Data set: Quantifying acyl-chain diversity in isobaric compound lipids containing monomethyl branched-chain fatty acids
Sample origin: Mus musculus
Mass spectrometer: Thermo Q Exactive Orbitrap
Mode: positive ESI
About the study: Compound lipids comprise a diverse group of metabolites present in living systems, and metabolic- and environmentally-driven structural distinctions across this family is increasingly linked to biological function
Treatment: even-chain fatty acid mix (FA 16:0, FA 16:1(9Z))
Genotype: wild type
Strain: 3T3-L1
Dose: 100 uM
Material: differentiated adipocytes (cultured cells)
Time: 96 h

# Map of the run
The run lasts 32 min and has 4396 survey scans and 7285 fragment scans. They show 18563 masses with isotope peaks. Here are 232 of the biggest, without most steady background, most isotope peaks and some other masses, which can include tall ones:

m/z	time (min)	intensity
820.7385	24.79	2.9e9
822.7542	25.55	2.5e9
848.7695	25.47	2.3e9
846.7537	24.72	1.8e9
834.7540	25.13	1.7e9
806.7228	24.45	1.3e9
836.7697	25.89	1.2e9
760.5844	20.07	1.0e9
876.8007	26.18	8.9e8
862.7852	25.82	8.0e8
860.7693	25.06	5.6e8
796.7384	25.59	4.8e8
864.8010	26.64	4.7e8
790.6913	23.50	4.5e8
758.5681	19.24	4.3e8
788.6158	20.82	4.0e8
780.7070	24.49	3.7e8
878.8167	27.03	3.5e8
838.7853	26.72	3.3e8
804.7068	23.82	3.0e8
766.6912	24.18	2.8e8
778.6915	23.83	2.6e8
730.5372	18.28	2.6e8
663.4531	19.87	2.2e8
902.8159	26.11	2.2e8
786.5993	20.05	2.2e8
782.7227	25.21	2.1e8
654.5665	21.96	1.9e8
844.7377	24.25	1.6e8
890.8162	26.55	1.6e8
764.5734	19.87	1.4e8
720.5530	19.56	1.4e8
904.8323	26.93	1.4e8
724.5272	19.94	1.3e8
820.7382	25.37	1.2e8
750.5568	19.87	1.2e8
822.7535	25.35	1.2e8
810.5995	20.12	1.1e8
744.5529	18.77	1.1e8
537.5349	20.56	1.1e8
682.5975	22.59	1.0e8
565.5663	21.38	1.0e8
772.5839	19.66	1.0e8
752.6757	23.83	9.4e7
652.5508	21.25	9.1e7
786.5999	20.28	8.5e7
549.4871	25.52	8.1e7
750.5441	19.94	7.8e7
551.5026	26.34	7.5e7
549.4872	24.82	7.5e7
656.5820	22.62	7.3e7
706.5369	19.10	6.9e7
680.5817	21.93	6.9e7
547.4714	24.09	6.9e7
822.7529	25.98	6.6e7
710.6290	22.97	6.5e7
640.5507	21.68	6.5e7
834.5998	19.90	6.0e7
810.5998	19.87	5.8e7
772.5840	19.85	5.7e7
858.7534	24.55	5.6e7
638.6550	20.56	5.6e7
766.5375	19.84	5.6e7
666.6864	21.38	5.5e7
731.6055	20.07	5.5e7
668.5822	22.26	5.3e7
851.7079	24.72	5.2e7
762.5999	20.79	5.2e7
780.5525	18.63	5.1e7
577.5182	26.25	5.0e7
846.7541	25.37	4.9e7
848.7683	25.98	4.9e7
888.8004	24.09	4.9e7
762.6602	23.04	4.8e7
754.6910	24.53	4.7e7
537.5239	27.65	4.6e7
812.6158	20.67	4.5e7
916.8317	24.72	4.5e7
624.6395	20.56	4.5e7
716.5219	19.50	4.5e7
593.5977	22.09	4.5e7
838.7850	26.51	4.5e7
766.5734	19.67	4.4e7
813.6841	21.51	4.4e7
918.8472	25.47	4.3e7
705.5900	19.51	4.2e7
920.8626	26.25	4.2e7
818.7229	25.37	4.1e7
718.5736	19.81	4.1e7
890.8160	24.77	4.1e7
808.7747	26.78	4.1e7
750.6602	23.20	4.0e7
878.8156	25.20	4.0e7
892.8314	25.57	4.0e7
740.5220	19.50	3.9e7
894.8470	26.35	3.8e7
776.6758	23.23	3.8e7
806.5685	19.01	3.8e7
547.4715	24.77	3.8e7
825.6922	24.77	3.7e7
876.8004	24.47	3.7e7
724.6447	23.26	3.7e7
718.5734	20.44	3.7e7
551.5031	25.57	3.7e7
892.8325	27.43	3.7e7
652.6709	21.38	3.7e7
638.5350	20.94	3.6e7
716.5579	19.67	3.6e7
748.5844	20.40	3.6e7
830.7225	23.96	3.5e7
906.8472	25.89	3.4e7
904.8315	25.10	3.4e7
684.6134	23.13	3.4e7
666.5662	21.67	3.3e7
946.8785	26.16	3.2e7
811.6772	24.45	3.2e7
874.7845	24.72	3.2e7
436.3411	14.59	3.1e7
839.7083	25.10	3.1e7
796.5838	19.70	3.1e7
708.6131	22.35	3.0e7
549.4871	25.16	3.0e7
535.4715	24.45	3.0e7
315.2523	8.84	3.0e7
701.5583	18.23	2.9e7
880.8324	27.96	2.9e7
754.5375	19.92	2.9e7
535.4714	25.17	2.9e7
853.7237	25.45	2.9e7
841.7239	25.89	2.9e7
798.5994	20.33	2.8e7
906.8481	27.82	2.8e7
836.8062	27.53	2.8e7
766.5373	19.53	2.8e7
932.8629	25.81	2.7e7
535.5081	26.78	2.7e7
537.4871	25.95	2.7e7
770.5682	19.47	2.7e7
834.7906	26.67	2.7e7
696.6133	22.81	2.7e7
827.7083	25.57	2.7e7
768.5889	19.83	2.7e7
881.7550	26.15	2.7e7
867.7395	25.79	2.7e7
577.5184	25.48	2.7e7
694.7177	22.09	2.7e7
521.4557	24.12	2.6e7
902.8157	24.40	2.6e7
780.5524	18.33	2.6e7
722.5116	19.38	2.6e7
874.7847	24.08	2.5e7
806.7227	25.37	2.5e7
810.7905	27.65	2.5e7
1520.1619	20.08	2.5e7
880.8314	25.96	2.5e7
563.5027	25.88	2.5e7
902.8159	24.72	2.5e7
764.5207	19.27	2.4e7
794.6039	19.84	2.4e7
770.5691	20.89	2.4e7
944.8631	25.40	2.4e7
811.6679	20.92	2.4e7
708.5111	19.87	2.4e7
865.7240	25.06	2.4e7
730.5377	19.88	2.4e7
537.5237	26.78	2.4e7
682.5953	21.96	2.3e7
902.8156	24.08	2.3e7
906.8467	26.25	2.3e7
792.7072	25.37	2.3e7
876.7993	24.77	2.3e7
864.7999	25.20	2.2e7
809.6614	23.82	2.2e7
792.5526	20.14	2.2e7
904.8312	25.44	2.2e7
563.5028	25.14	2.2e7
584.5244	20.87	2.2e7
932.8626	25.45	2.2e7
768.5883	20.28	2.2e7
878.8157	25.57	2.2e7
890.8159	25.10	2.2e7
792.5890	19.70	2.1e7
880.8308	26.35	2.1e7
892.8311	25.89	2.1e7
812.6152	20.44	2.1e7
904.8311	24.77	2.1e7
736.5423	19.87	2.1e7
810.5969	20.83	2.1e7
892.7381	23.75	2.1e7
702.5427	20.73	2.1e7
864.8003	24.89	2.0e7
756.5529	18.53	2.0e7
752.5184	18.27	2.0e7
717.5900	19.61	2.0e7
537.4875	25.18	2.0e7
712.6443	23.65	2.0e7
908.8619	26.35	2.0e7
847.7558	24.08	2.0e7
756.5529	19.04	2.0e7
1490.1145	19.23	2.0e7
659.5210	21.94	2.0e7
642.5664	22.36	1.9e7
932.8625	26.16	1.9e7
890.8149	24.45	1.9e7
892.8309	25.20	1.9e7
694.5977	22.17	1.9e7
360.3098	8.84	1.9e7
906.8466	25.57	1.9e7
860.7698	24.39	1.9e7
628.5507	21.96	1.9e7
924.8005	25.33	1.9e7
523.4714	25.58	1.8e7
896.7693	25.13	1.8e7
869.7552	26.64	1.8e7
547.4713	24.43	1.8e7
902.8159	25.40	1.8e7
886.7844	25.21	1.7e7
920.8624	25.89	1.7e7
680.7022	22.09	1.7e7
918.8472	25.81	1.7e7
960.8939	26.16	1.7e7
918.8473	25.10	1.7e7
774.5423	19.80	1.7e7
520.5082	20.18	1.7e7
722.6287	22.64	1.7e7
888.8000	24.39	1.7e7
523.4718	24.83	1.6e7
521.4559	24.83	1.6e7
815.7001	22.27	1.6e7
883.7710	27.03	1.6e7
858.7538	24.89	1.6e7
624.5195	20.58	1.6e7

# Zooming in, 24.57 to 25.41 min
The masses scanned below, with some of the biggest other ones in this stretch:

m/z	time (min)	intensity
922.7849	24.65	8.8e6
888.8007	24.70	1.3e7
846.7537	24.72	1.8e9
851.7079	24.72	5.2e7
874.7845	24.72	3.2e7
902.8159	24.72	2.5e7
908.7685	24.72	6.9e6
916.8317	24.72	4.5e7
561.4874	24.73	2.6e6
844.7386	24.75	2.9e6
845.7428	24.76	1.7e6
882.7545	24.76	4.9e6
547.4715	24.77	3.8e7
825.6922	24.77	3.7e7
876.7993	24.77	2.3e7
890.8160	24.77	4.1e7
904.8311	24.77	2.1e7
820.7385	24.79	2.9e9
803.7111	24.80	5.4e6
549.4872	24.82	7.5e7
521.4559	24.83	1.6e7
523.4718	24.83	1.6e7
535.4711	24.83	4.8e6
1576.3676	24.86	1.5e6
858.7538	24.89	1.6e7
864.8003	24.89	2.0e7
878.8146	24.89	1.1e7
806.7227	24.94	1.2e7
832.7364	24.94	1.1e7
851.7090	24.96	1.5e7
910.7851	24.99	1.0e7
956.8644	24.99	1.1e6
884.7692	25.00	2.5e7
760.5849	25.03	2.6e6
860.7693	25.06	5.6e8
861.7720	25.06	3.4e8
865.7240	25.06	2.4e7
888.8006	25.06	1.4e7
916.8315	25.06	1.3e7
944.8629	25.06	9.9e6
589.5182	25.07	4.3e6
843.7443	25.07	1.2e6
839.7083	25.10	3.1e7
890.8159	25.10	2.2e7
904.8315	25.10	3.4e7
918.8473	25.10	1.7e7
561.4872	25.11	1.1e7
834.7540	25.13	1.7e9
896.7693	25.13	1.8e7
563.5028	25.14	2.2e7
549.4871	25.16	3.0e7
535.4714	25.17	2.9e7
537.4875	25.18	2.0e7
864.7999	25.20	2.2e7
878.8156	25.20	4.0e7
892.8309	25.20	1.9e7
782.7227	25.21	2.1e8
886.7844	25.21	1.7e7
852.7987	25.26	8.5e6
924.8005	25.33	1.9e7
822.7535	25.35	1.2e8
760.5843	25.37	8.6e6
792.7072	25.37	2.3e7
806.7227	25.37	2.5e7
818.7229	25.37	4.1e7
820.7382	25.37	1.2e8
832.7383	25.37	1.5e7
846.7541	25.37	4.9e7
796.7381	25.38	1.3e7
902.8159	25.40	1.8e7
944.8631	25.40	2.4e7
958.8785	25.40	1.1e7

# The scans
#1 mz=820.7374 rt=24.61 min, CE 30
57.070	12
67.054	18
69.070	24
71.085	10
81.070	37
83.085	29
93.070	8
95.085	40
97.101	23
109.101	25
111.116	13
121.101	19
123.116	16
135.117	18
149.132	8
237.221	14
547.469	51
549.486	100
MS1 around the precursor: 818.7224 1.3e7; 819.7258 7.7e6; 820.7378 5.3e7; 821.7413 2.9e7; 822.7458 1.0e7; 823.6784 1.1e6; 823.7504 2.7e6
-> [M+NH4]+ of TG 48:2, C51H94O6 (rule-based lipid annotation). Sum composition; the individual chains are not resolved.
Peak formulas, by exact mass: m/z 549.486 C35H65O4+ | m/z 547.469 C35H63O4+ | m/z 237.221 C16H29O+ | m/z 149.132 C11H17+ | m/z 135.117 C10H15+ | m/z 123.116 C9H15+ | m/z 121.101 C9H13+ | m/z 111.116 C8H15+ | m/z 109.101 C8H13+ | m/z 97.101 C7H13+ | m/z 95.085 C7H11+ | m/z 93.070 C7H9+ | m/z 83.085 C6H11+ | m/z 81.070 C6H9+ | m/z 71.085 C5H11+ | m/z 69.070 C5H9+ | m/z 67.054 C5H7+ | m/z 57.070 C4H9+

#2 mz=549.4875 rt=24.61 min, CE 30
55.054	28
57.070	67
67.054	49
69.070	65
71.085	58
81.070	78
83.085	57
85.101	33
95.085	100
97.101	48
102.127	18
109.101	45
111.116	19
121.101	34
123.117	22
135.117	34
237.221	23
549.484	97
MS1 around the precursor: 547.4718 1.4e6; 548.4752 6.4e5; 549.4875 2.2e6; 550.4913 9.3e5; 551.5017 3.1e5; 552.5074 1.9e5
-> Appears at about the same time as scan 1, whose fragments include this mass, so it may be a piece formed before the scan. From this scan alone: Ion formula C35H65O4+; adduct and structure open. (p = 1.00). Likely class: Glycerolipids.
Peak formulas, by exact mass: m/z 549.484 C35H65O4+ (precursor) | m/z 237.221 C16H29O+ | m/z 135.117 C10H15+ | m/z 123.117 C9H15+ | m/z 121.101 C9H13+ | m/z 111.116 C8H15+ | m/z 109.101 C8H13+ | m/z 97.101 C7H13+ | m/z 95.085 C7H11+ | m/z 85.101 C6H13+ | m/z 83.085 C6H11+ | m/z 81.070 C6H9+ | m/z 71.085 C5H11+ | m/z 69.070 C5H9+ | m/z 67.054 C5H7+ | m/z 57.070 C4H9+ | m/z 55.054 C4H7+

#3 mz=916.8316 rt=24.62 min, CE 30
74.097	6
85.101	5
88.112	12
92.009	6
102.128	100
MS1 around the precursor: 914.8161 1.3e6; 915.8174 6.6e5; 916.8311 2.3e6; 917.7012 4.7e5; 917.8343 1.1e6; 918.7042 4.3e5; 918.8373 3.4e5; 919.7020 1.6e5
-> Ion formula C58H110NO6+; adduct and structure open. (p = 0.91). Likely class: Glycerolipids.
Peak formulas, by exact mass: m/z 85.101 C6H13+

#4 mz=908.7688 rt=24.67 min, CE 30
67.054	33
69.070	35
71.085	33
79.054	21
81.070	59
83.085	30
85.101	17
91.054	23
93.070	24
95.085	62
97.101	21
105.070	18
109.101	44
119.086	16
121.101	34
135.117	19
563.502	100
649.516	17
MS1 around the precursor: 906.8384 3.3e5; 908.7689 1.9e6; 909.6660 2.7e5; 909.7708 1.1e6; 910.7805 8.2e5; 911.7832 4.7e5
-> Best ion formula, uncertain: C58H102NO6+.
Peak formulas, by exact mass: m/z 649.516 C43H69O4+ | m/z 563.502 C36H67O4+ | m/z 135.117 C10H15+ | m/z 121.101 C9H13+ | m/z 119.086 C9H11+ | m/z 109.101 C8H13+ | m/z 105.070 C8H9+ | m/z 97.101 C7H13+ | m/z 95.085 C7H11+ | m/z 93.070 C7H9+ | m/z 91.054 C7H7+ | m/z 85.101 C6H13+ | m/z 83.085 C6H11+ | m/z 81.070 C6H9+ | m/z 79.054 C6H7+ | m/z 71.085 C5H11+ | m/z 69.070 C5H9+ | m/z 67.054 C5H7+

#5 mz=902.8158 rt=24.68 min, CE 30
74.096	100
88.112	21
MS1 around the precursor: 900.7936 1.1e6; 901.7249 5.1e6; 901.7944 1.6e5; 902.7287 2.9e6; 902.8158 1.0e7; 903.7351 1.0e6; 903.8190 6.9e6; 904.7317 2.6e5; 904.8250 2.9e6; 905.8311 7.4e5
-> Ion formula C57H108NO6+; adduct and structure open. (p = 0.98) Likely class: Glycerolipids.

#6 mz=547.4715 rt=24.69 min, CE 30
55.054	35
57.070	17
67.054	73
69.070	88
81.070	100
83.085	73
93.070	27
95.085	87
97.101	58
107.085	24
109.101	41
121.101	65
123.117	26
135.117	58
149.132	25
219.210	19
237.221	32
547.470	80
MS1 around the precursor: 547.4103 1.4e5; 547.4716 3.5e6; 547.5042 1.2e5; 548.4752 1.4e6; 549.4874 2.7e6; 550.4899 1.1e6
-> Comes out with scan 1, whose fragments include this mass, so it may be a piece formed before the scan. From this scan alone: Ion formula C35H63O4+; adduct and structure open. (p = 0.99). Likely class: Glycerolipids.
Peak formulas, by exact mass: m/z 547.470 C35H63O4+ (precursor) | m/z 237.221 C16H29O+ | m/z 219.210 C16H27+ | m/z 149.132 C11H17+ | m/z 135.117 C10H15+ | m/z 123.117 C9H15+ | m/z 121.101 C9H13+ | m/z 109.101 C8H13+ | m/z 107.085 C8H11+ | m/z 97.101 C7H13+ | m/z 95.085 C7H11+ | m/z 93.070 C7H9+ | m/z 83.085 C6H11+ | m/z 81.070 C6H9+ | m/z 69.070 C5H9+ | m/z 67.054 C5H7+ | m/z 57.070 C4H9+ | m/z 55.054 C4H7+

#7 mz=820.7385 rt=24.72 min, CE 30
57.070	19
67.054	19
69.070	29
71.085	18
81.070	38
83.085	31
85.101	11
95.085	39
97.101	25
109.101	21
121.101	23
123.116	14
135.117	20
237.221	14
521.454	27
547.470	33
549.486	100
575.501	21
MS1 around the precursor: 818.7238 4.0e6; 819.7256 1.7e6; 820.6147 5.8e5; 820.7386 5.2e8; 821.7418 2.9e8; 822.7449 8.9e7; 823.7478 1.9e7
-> Level 3: TG 48:2 | C51H94O6 | [M+NH4]+.
Peak formulas, by exact mass: m/z 575.501 C37H67O4+ | m/z 549.486 C35H65O4+ | m/z 547.470 C35H63O4+ | m/z 521.454 C33H61O4+ | m/z 237.221 C16H29O+ | m/z 135.117 C10H15+ | m/z 123.116 C9H15+ | m/z 121.101 C9H13+ | m/z 109.101 C8H13+ | m/z 97.101 C7H13+ | m/z 95.085 C7H11+ | m/z 85.101 C6H13+ | m/z 83.085 C6H11+ | m/z 81.070 C6H9+ | m/z 71.085 C5H11+ | m/z 69.070 C5H9+ | m/z 67.054 C5H7+ | m/z 57.070 C4H9+

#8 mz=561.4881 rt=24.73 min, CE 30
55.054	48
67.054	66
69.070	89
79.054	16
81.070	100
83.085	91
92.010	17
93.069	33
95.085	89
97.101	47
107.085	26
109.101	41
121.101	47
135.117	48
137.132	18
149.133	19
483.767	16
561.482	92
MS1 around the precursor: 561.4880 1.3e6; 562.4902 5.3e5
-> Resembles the [M+H-H2O]+ spectrum of DG 34:1 (m/z 577.5190); the precursor differs by -CH4. (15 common, 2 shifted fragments) That gives C36H65O4+. The scaffold is a hypothesis.
Peak formulas, by exact mass: m/z 561.482 C36H65O4+ (precursor) | m/z 149.133 C11H17+ | m/z 137.132 C10H17+ | m/z 135.117 C10H15+ | m/z 121.101 C9H13+ | m/z 109.101 C8H13+ | m/z 107.085 C8H11+ | m/z 97.101 C7H13+ | m/z 95.085 C7H11+ | m/z 93.069 C7H9+ | m/z 83.085 C6H11+ | m/z 81.070 C6H9+ | m/z 79.054 C6H7+ | m/z 69.070 C5H9+ | m/z 67.054 C5H7+ | m/z 55.054 C4H7+

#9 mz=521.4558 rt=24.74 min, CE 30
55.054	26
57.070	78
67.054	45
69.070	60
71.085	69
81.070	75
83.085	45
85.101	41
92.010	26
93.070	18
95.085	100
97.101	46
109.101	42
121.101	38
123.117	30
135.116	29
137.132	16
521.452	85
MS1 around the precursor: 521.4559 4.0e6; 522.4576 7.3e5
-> Ion formula C33H61O4+; adduct and structure open. (p = 0.99). Likely class: Glycerolipids.
Peak formulas, by exact mass: m/z 521.452 C33H61O4+ (precursor) | m/z 137.132 C10H17+ | m/z 135.116 C10H15+ | m/z 123.117 C9H15+ | m/z 121.101 C9H13+ | m/z 109.101 C8H13+ | m/z 97.101 C7H13+ | m/z 95.085 C7H11+ | m/z 93.070 C7H9+ | m/z 85.101 C6H13+ | m/z 83.085 C6H11+ | m/z 81.070 C6H9+ | m/z 71.085 C5H11+ | m/z 69.070 C5H9+ | m/z 67.054 C5H7+ | m/z 57.070 C4H9+ | m/z 55.054 C4H7+

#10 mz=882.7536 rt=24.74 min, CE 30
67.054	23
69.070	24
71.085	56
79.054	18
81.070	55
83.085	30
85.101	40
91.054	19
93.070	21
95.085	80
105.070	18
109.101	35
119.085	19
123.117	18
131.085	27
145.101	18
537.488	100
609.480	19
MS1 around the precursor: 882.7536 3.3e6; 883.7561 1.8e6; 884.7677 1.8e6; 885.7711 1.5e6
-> Best ion formula, uncertain: C56H100NO6+.
Peak formulas, by exact mass: m/z 537.488 C34H65O4+ | m/z 145.101 C11H13+ | m/z 131.085 C10H11+ | m/z 123.117 C9H15+ | m/z 119.085 C9H11+ | m/z 109.101 C8H13+ | m/z 105.070 C8H9+ | m/z 95.085 C7H11+ | m/z 93.070 C7H9+ | m/z 91.054 C7H7+ | m/z 85.101 C6H13+ | m/z 83.085 C6H11+ | m/z 81.070 C6H9+ | m/z 79.054 C6H7+ | m/z 71.085 C5H11+ | m/z 69.070 C5H9+ | m/z 67.054 C5H7+

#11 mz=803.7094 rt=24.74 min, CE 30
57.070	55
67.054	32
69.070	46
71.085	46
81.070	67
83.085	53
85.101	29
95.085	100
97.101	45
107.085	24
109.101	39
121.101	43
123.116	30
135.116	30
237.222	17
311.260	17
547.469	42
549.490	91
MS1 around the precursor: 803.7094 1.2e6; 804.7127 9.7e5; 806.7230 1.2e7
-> Comes out with scan 1, and the two masses fit one molecule, C51H94O6, as [M+NH4]+ there and [M+H]+ here. The ion is then C51H95O6+.
Peak formulas, by exact mass: m/z 547.469 C35H63O4+ | m/z 237.222 C16H29O+ | m/z 135.116 C10H15+ | m/z 123.116 C9H15+ | m/z 121.101 C9H13+ | m/z 109.101 C8H13+ | m/z 107.085 C8H11+ | m/z 97.101 C7H13+ | m/z 95.085 C7H11+ | m/z 85.101 C6H13+ | m/z 83.085 C6H11+ | m/z 81.070 C6H9+ | m/z 71.085 C5H11+ | m/z 69.070 C5H9+ | m/z 67.054 C5H7+ | m/z 57.070 C4H9+

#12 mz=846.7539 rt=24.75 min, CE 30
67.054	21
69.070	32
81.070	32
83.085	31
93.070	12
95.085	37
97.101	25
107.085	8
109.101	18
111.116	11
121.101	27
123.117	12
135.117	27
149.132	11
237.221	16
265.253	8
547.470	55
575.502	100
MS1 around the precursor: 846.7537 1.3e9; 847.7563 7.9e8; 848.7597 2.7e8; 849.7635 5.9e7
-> Lipid: TG 50:3 (C53H96O6, [M+NH4]+).
Peak formulas, by exact mass: m/z 575.502 C37H67O4+ | m/z 547.470 C35H63O4+ | m/z 265.253 C18H33O+ | m/z 237.221 C16H29O+ | m/z 149.132 C11H17+ | m/z 135.117 C10H15+ | m/z 123.117 C9H15+ | m/z 121.101 C9H13+ | m/z 111.116 C8H15+ | m/z 109.101 C8H13+ | m/z 107.085 C8H11+ | m/z 97.101 C7H13+ | m/z 95.085 C7H11+ | m/z 93.070 C7H9+ | m/z 83.085 C6H11+ | m/z 81.070 C6H9+ | m/z 69.070 C5H9+ | m/z 67.054 C5H7+

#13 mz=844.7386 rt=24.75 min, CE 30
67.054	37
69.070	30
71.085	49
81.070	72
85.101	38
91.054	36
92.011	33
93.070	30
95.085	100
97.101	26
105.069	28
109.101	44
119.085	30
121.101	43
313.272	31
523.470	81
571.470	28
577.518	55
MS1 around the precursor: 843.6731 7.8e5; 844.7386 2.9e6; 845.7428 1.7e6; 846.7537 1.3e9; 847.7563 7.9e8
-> triacylglycerol; TG 50:4; C53H94O6; [M+NH4]+.
Peak formulas, by exact mass: m/z 577.518 C37H69O4+ | m/z 571.470 C37H63O4+ | m/z 523.470 C33H63O4+ | m/z 313.272 C19H37O3+ | m/z 121.101 C9H13+ | m/z 119.085 C9H11+ | m/z 109.101 C8H13+ | m/z 105.069 C8H9+ | m/z 97.101 C7H13+ | m/z 95.085 C7H11+ | m/z 93.070 C7H9+ | m/z 91.054 C7H7+ | m/z 85.101 C6H13+ | m/z 81.070 C6H9+ | m/z 71.085 C5H11+ | m/z 69.070 C5H9+ | m/z 67.054 C5H7+

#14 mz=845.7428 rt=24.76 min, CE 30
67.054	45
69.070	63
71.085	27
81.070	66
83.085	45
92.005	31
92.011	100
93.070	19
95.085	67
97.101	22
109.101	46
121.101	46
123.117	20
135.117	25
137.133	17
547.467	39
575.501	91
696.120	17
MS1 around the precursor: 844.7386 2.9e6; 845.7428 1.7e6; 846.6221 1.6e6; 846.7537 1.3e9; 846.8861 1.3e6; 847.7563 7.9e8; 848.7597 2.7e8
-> Best ion formula, uncertain: C53H98NO6+.

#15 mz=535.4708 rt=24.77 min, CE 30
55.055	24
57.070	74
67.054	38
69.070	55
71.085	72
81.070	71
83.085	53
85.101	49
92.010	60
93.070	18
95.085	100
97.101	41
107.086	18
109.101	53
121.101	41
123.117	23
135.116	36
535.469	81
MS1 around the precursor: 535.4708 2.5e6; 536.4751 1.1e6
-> Ion formula C34H63O4+; adduct and structure open. (p = 1.00). Likely class: Glycerolipids.
Peak formulas, by exact mass: m/z 535.469 C34H63O4+ (precursor) | m/z 135.116 C10H15+ | m/z 123.117 C9H15+ | m/z 121.101 C9H13+ | m/z 109.101 C8H13+ | m/z 107.086 C8H11+ | m/z 97.101 C7H13+ | m/z 95.085 C7H11+ | m/z 93.070 C7H9+ | m/z 85.101 C6H13+ | m/z 83.085 C6H11+ | m/z 81.070 C6H9+ | m/z 71.085 C5H11+ | m/z 69.070 C5H9+ | m/z 67.054 C5H7+ | m/z 57.070 C4H9+ | m/z 55.055 C4H7+

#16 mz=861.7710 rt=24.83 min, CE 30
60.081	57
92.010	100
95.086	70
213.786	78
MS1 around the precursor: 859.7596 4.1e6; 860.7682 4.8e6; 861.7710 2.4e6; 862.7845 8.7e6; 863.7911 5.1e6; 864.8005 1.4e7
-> Best ion formula, uncertain: C54H102NO6+. The selected precursor is its M+1 isotope peak. (p = 0.76)

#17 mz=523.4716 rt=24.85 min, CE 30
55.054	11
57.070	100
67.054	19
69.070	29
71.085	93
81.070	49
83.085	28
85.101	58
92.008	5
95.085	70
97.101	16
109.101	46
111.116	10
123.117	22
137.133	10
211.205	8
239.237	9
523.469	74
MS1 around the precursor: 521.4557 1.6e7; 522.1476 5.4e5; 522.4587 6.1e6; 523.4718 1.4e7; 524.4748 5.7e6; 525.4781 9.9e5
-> Ion formula C33H63O4+; adduct and structure open. (p = 1.00). Likely class: Glycerolipids.
Peak formulas, by exact mass: m/z 523.469 C33H63O4+ (precursor) | m/z 239.237 C16H31O+ | m/z 211.205 C14H27O+ | m/z 137.133 C10H17+ | m/z 123.117 C9H15+ | m/z 111.116 C8H15+ | m/z 109.101 C8H13+ | m/z 97.101 C7H13+ | m/z 95.085 C7H11+ | m/z 85.101 C6H13+ | m/z 83.085 C6H11+ | m/z 81.070 C6H9+ | m/z 71.085 C5H11+ | m/z 69.070 C5H9+ | m/z 67.054 C5H7+ | m/z 57.070 C4H9+ | m/z 55.054 C4H7+

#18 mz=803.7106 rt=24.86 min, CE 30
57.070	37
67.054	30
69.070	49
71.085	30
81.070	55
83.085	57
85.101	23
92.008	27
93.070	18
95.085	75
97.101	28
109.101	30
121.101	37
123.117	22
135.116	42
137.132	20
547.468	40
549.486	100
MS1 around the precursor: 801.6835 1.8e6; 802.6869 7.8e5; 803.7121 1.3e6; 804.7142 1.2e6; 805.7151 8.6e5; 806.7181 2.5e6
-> This mass peaks at the same time as that of scan 1, and the two masses fit one molecule, C51H94O6, as [M+NH4]+ there and [M+H]+ here. The ion is then C51H95O6+.
Peak formulas, by exact mass: m/z 549.486 C35H65O4+ | m/z 137.132 C10H17+ | m/z 135.116 C10H15+ | m/z 123.117 C9H15+ | m/z 121.101 C9H13+ | m/z 109.101 C8H13+ | m/z 97.101 C7H13+ | m/z 95.085 C7H11+ | m/z 93.070 C7H9+ | m/z 85.101 C6H13+ | m/z 83.085 C6H11+ | m/z 81.070 C6H9+ | m/z 71.085 C5H11+ | m/z 69.070 C5H9+ | m/z 67.054 C5H7+ | m/z 57.070 C4H9+

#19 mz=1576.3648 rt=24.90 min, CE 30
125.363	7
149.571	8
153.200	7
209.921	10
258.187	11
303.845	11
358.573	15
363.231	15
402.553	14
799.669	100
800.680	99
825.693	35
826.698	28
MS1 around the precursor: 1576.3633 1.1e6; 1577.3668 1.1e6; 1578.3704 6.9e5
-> Best ion formula, uncertain: C98H184NaO12+. This ion alone may not settle the call. Much of the strong signal is not assigned to this ion.

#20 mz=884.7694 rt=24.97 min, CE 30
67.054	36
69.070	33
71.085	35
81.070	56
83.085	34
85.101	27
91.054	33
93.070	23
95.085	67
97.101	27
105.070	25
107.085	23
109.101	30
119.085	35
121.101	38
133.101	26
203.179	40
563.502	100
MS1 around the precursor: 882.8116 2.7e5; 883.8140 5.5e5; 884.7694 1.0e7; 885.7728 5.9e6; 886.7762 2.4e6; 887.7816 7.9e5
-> [M+NH4]+ of TG 53:5, C56H98O6 (rule-based lipid annotation).
Peak formulas, by exact mass: m/z 563.502 C36H67O4+ | m/z 203.179 C15H23+ | m/z 133.101 C10H13+ | m/z 121.101 C9H13+ | m/z 119.085 C9H11+ | m/z 109.101 C8H13+ | m/z 107.085 C8H11+ | m/z 105.070 C8H9+ | m/z 97.101 C7H13+ | m/z 95.085 C7H11+ | m/z 93.070 C7H9+ | m/z 91.054 C7H7+ | m/z 85.101 C6H13+ | m/z 83.085 C6H11+ | m/z 81.070 C6H9+ | m/z 71.085 C5H11+ | m/z 69.070 C5H9+ | m/z 67.054 C5H7+

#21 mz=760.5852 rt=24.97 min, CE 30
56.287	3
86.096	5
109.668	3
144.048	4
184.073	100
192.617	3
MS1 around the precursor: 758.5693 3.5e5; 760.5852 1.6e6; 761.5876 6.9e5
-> Likely formula C42H82NO8P ([M+H]+, ion C42H83NO8P+). (p = 0.82). Likely class: Glycerophospholipids.
Peak formulas, by exact mass: m/z 184.073 C5H15NO4P+ | m/z 86.096 C5H12N+

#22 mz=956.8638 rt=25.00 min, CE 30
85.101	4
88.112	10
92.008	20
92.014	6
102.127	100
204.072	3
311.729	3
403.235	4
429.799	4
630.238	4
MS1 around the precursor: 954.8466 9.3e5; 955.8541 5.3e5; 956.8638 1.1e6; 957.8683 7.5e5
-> Best ion formula, uncertain: C61H114NO6+. (p = 0.88).
Peak formulas, by exact mass: m/z 85.101 C6H13+

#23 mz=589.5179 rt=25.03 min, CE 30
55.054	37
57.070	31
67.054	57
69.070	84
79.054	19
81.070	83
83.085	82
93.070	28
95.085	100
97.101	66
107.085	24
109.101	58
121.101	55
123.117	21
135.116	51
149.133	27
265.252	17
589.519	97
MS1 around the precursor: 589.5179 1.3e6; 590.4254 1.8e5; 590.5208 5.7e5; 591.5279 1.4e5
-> Ion formula C38H69O4+; adduct and structure open. (p = 0.99). Likely class: Glycerolipids.
Peak formulas, by exact mass: m/z 589.519 C38H69O4+ (precursor) | m/z 265.252 C18H33O+ | m/z 149.133 C11H17+ | m/z 135.116 C10H15+ | m/z 123.117 C9H15+ | m/z 121.101 C9H13+ | m/z 109.101 C8H13+ | m/z 107.085 C8H11+ | m/z 97.101 C7H13+ | m/z 95.085 C7H11+ | m/z 93.070 C7H9+ | m/z 83.085 C6H11+ | m/z 81.070 C6H9+ | m/z 79.054 C6H7+ | m/z 69.070 C5H9+ | m/z 67.054 C5H7+ | m/z 57.070 C4H9+ | m/z 55.054 C4H7+

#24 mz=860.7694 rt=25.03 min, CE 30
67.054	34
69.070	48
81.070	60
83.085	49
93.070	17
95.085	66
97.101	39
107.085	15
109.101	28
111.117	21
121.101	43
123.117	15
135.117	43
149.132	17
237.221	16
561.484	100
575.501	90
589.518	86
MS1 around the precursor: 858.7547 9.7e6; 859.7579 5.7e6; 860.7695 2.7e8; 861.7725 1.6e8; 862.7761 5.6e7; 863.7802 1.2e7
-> triacylglycerol; TG 51:3; C54H98O6; [M+NH4]+.
Peak formulas, by exact mass: m/z 589.518 C38H69O4+ | m/z 575.501 C37H67O4+ | m/z 561.484 C36H65O4+ | m/z 237.221 C16H29O+ | m/z 149.132 C11H17+ | m/z 135.117 C10H15+ | m/z 123.117 C9H15+ | m/z 121.101 C9H13+ | m/z 111.117 C8H15+ | m/z 109.101 C8H13+ | m/z 107.085 C8H11+ | m/z 97.101 C7H13+ | m/z 95.085 C7H11+ | m/z 93.070 C7H9+ | m/z 83.085 C6H11+ | m/z 81.070 C6H9+ | m/z 69.070 C5H9+ | m/z 67.054 C5H7+

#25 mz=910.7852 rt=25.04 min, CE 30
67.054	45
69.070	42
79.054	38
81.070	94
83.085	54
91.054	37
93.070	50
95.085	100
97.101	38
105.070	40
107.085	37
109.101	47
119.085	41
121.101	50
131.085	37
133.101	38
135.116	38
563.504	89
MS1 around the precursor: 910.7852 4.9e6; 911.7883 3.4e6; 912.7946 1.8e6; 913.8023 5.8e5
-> Likely formula C58H100O6 ([M+NH4]+, ion C58H104NO6+). (p = 0.97). Likely class: Glycerolipids.
Peak formulas, by exact mass: m/z 563.504 C36H67O4+ | m/z 135.116 C10H15+ | m/z 133.101 C10H13+ | m/z 131.085 C10H11+ | m/z 121.101 C9H13+ | m/z 119.085 C9H11+ | m/z 109.101 C8H13+ | m/z 107.085 C8H11+ | m/z 105.070 C8H9+ | m/z 97.101 C7H13+ | m/z 95.085 C7H11+ | m/z 93.070 C7H9+ | m/z 91.054 C7H7+ | m/z 83.085 C6H11+ | m/z 81.070 C6H9+ | m/z 79.054 C6H7+ | m/z 69.070 C5H9+ | m/z 67.054 C5H7+

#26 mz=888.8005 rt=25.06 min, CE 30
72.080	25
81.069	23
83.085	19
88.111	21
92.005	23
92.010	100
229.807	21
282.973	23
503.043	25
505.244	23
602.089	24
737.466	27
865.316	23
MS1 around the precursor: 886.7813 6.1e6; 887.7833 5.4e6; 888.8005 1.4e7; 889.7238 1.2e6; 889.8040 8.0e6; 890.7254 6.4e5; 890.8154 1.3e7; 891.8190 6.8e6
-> Ion formula C56H106NO6+; adduct and structure open.

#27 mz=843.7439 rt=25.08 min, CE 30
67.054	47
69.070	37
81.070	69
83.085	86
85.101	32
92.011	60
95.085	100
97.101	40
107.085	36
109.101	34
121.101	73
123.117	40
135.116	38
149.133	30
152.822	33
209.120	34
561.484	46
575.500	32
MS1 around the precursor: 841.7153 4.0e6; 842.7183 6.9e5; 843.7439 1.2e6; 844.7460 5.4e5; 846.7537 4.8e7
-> Appears at about the same time as scan 24, and together they fit one molecule, C54H98O6, as [M+NH4]+ there and [M+H]+ here. That would make the ion C54H99O6+.
Peak formulas, by exact mass: m/z 575.500 C37H67O4+ | m/z 561.484 C36H65O4+ | m/z 135.116 C10H15+ | m/z 123.117 C9H15+ | m/z 121.101 C9H13+ | m/z 109.101 C8H13+ | m/z 107.085 C8H11+ | m/z 97.101 C7H13+ | m/z 95.085 C7H11+ | m/z 85.101 C6H13+ | m/z 83.085 C6H11+ | m/z 81.070 C6H9+ | m/z 69.070 C5H9+ | m/z 67.054 C5H7+

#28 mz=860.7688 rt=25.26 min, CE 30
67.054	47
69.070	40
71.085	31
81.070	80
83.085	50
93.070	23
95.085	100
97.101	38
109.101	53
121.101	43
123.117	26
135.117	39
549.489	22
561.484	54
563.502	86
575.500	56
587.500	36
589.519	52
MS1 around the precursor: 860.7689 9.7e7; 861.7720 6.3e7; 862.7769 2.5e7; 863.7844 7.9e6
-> [M+NH4]+ of TG 51:3, C54H98O6 (rule-based lipid annotation).
Peak formulas, by exact mass: m/z 589.519 C38H69O4+ | m/z 587.500 C38H67O4+ | m/z 563.502 C36H67O4+ | m/z 561.484 C36H65O4+ | m/z 135.117 C10H15+ | m/z 123.117 C9H15+ | m/z 121.101 C9H13+ | m/z 109.101 C8H13+ | m/z 97.101 C7H13+ | m/z 95.085 C7H11+ | m/z 93.070 C7H9+ | m/z 83.085 C6H11+ | m/z 81.070 C6H9+ | m/z 71.085 C5H11+ | m/z 69.070 C5H9+ | m/z 67.054 C5H7+

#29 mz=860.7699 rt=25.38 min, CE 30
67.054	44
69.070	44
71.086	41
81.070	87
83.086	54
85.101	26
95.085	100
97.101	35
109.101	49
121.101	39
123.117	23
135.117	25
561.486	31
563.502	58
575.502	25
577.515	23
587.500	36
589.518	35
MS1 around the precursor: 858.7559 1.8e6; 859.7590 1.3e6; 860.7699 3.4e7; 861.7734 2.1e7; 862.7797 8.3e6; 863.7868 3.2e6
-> triacylglycerol; TG 51:3; C54H98O6; [M+NH4]+. Sum composition; the individual chains are not resolved.
Peak formulas, by exact mass: m/z 589.518 C38H69O4+ | m/z 575.502 C37H67O4+ | m/z 563.502 C36H67O4+ | m/z 561.486 C36H65O4+ | m/z 135.117 C10H15+ | m/z 123.117 C9H15+ | m/z 121.101 C9H13+ | m/z 109.101 C8H13+ | m/z 97.101 C7H13+ | m/z 95.085 C7H11+ | m/z 85.101 C6H13+ | m/z 83.086 C6H11+ | m/z 81.070 C6H9+ | m/z 71.086 C5H11+ | m/z 69.070 C5H9+ | m/z 67.054 C5H7+

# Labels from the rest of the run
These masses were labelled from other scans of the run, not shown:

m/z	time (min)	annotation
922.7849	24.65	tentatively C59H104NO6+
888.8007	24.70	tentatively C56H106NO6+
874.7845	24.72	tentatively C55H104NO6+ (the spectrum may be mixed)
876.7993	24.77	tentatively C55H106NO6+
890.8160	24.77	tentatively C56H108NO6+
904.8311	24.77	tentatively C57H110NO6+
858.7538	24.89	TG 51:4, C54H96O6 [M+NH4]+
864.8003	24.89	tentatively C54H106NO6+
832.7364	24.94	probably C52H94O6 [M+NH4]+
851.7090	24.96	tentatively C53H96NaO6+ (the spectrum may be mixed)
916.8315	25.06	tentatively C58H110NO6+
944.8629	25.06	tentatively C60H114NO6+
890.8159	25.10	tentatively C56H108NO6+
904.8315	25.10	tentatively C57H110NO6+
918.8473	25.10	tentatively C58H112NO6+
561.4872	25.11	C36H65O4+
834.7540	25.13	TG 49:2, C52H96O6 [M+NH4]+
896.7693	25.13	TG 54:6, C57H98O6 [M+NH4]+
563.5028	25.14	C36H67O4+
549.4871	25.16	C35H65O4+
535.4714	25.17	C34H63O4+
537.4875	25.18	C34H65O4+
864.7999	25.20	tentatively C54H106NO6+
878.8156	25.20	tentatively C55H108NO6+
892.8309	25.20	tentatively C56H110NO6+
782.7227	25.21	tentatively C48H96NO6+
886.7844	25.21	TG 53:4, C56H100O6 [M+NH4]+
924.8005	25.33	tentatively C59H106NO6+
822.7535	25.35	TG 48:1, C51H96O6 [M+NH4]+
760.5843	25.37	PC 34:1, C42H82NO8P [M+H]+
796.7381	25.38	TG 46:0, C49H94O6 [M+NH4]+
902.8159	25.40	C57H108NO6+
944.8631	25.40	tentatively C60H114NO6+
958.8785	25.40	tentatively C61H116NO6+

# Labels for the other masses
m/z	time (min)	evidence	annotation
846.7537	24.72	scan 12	TG 50:3, C53H96O6 [M+NH4]+
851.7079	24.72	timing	probably [M+Na]+ of the molecule that gives 846.7537 (TG 50:3)
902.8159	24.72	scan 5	C57H108NO6+
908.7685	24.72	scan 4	tentatively C58H102NO6+
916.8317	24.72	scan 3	C58H110NO6+
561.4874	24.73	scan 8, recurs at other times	C36H65O4+ (perhaps background, or a peak's tail)
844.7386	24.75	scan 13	TG 50:4, C53H94O6 [M+NH4]+
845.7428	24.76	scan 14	perhaps an isotope peak of C53H98NO6+
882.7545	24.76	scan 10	tentatively C56H100NO6+
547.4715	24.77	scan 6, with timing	C35H63O4+, probably an in-source fragment of the molecule that gives 820.7385 (TG 48:2)
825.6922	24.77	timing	probably [M+Na]+ of the molecule that gives 820.7385 (TG 48:2)
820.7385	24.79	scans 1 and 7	TG 48:2, C51H94O6 [M+NH4]+
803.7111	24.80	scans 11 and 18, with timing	probably [M+H]+ of the molecule that gives 820.7385 (TG 48:2)
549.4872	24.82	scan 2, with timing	C35H65O4+, probably an in-source fragment of the molecule that gives 820.7385 (TG 48:2)
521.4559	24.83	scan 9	C33H61O4+
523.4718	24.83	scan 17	C33H63O4+
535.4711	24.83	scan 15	C34H63O4+
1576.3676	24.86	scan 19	tentatively C98H184NaO12+ (the spectrum may be mixed)
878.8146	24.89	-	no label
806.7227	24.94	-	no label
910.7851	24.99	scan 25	probably C58H100O6 [M+NH4]+
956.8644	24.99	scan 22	tentatively C61H114NO6+
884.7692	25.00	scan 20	TG 53:5, C56H98O6 [M+NH4]+
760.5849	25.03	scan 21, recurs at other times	probably C42H82NO8P [M+H]+ (perhaps background, or a peak's tail)
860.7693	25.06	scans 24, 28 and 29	TG 51:3, C54H98O6 [M+NH4]+
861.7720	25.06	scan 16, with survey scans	probably an isotope peak of 860.7693
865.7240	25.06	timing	probably [M+Na]+ of the molecule that gives 860.7693 (TG 51:3)
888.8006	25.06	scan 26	probably C56H106NO6+
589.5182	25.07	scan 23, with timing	C38H69O4+, probably an in-source fragment of the molecule that gives 860.7693 (TG 51:3)
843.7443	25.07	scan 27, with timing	probably [M+H]+ of the molecule that gives 860.7693 (TG 51:3)
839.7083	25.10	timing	probably [M+Na]+ of the molecule that gives 834.7540 (TG 49:2)
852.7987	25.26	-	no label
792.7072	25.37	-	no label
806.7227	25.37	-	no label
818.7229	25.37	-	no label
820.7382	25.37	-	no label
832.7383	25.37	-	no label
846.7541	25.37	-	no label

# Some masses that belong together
- At 24.72 min, 2 masses probably come from one molecule, TG 50:3 (C53H96O6): 846.7537 [M+NH4]+ and 851.7079 [M+Na]+.
- At 24.79 min, 5 masses probably come from one molecule, TG 48:2 (C51H94O6): 820.7385 [M+NH4]+, 803.7111 [M+H]+, 825.6922 [M+Na]+, 547.4715 fragment and 549.4872 fragment.
- At 25.06 min, 4 masses probably come from one molecule, TG 51:3 (C54H98O6): 860.7693 [M+NH4]+, 843.7443 [M+H]+, 865.7240 [M+Na]+ and 589.5182 fragment.
- At 25.13 min, 2 masses probably come from one molecule, TG 49:2 (C52H96O6): 834.7540 [M+NH4]+ and 839.7083 [M+Na]+.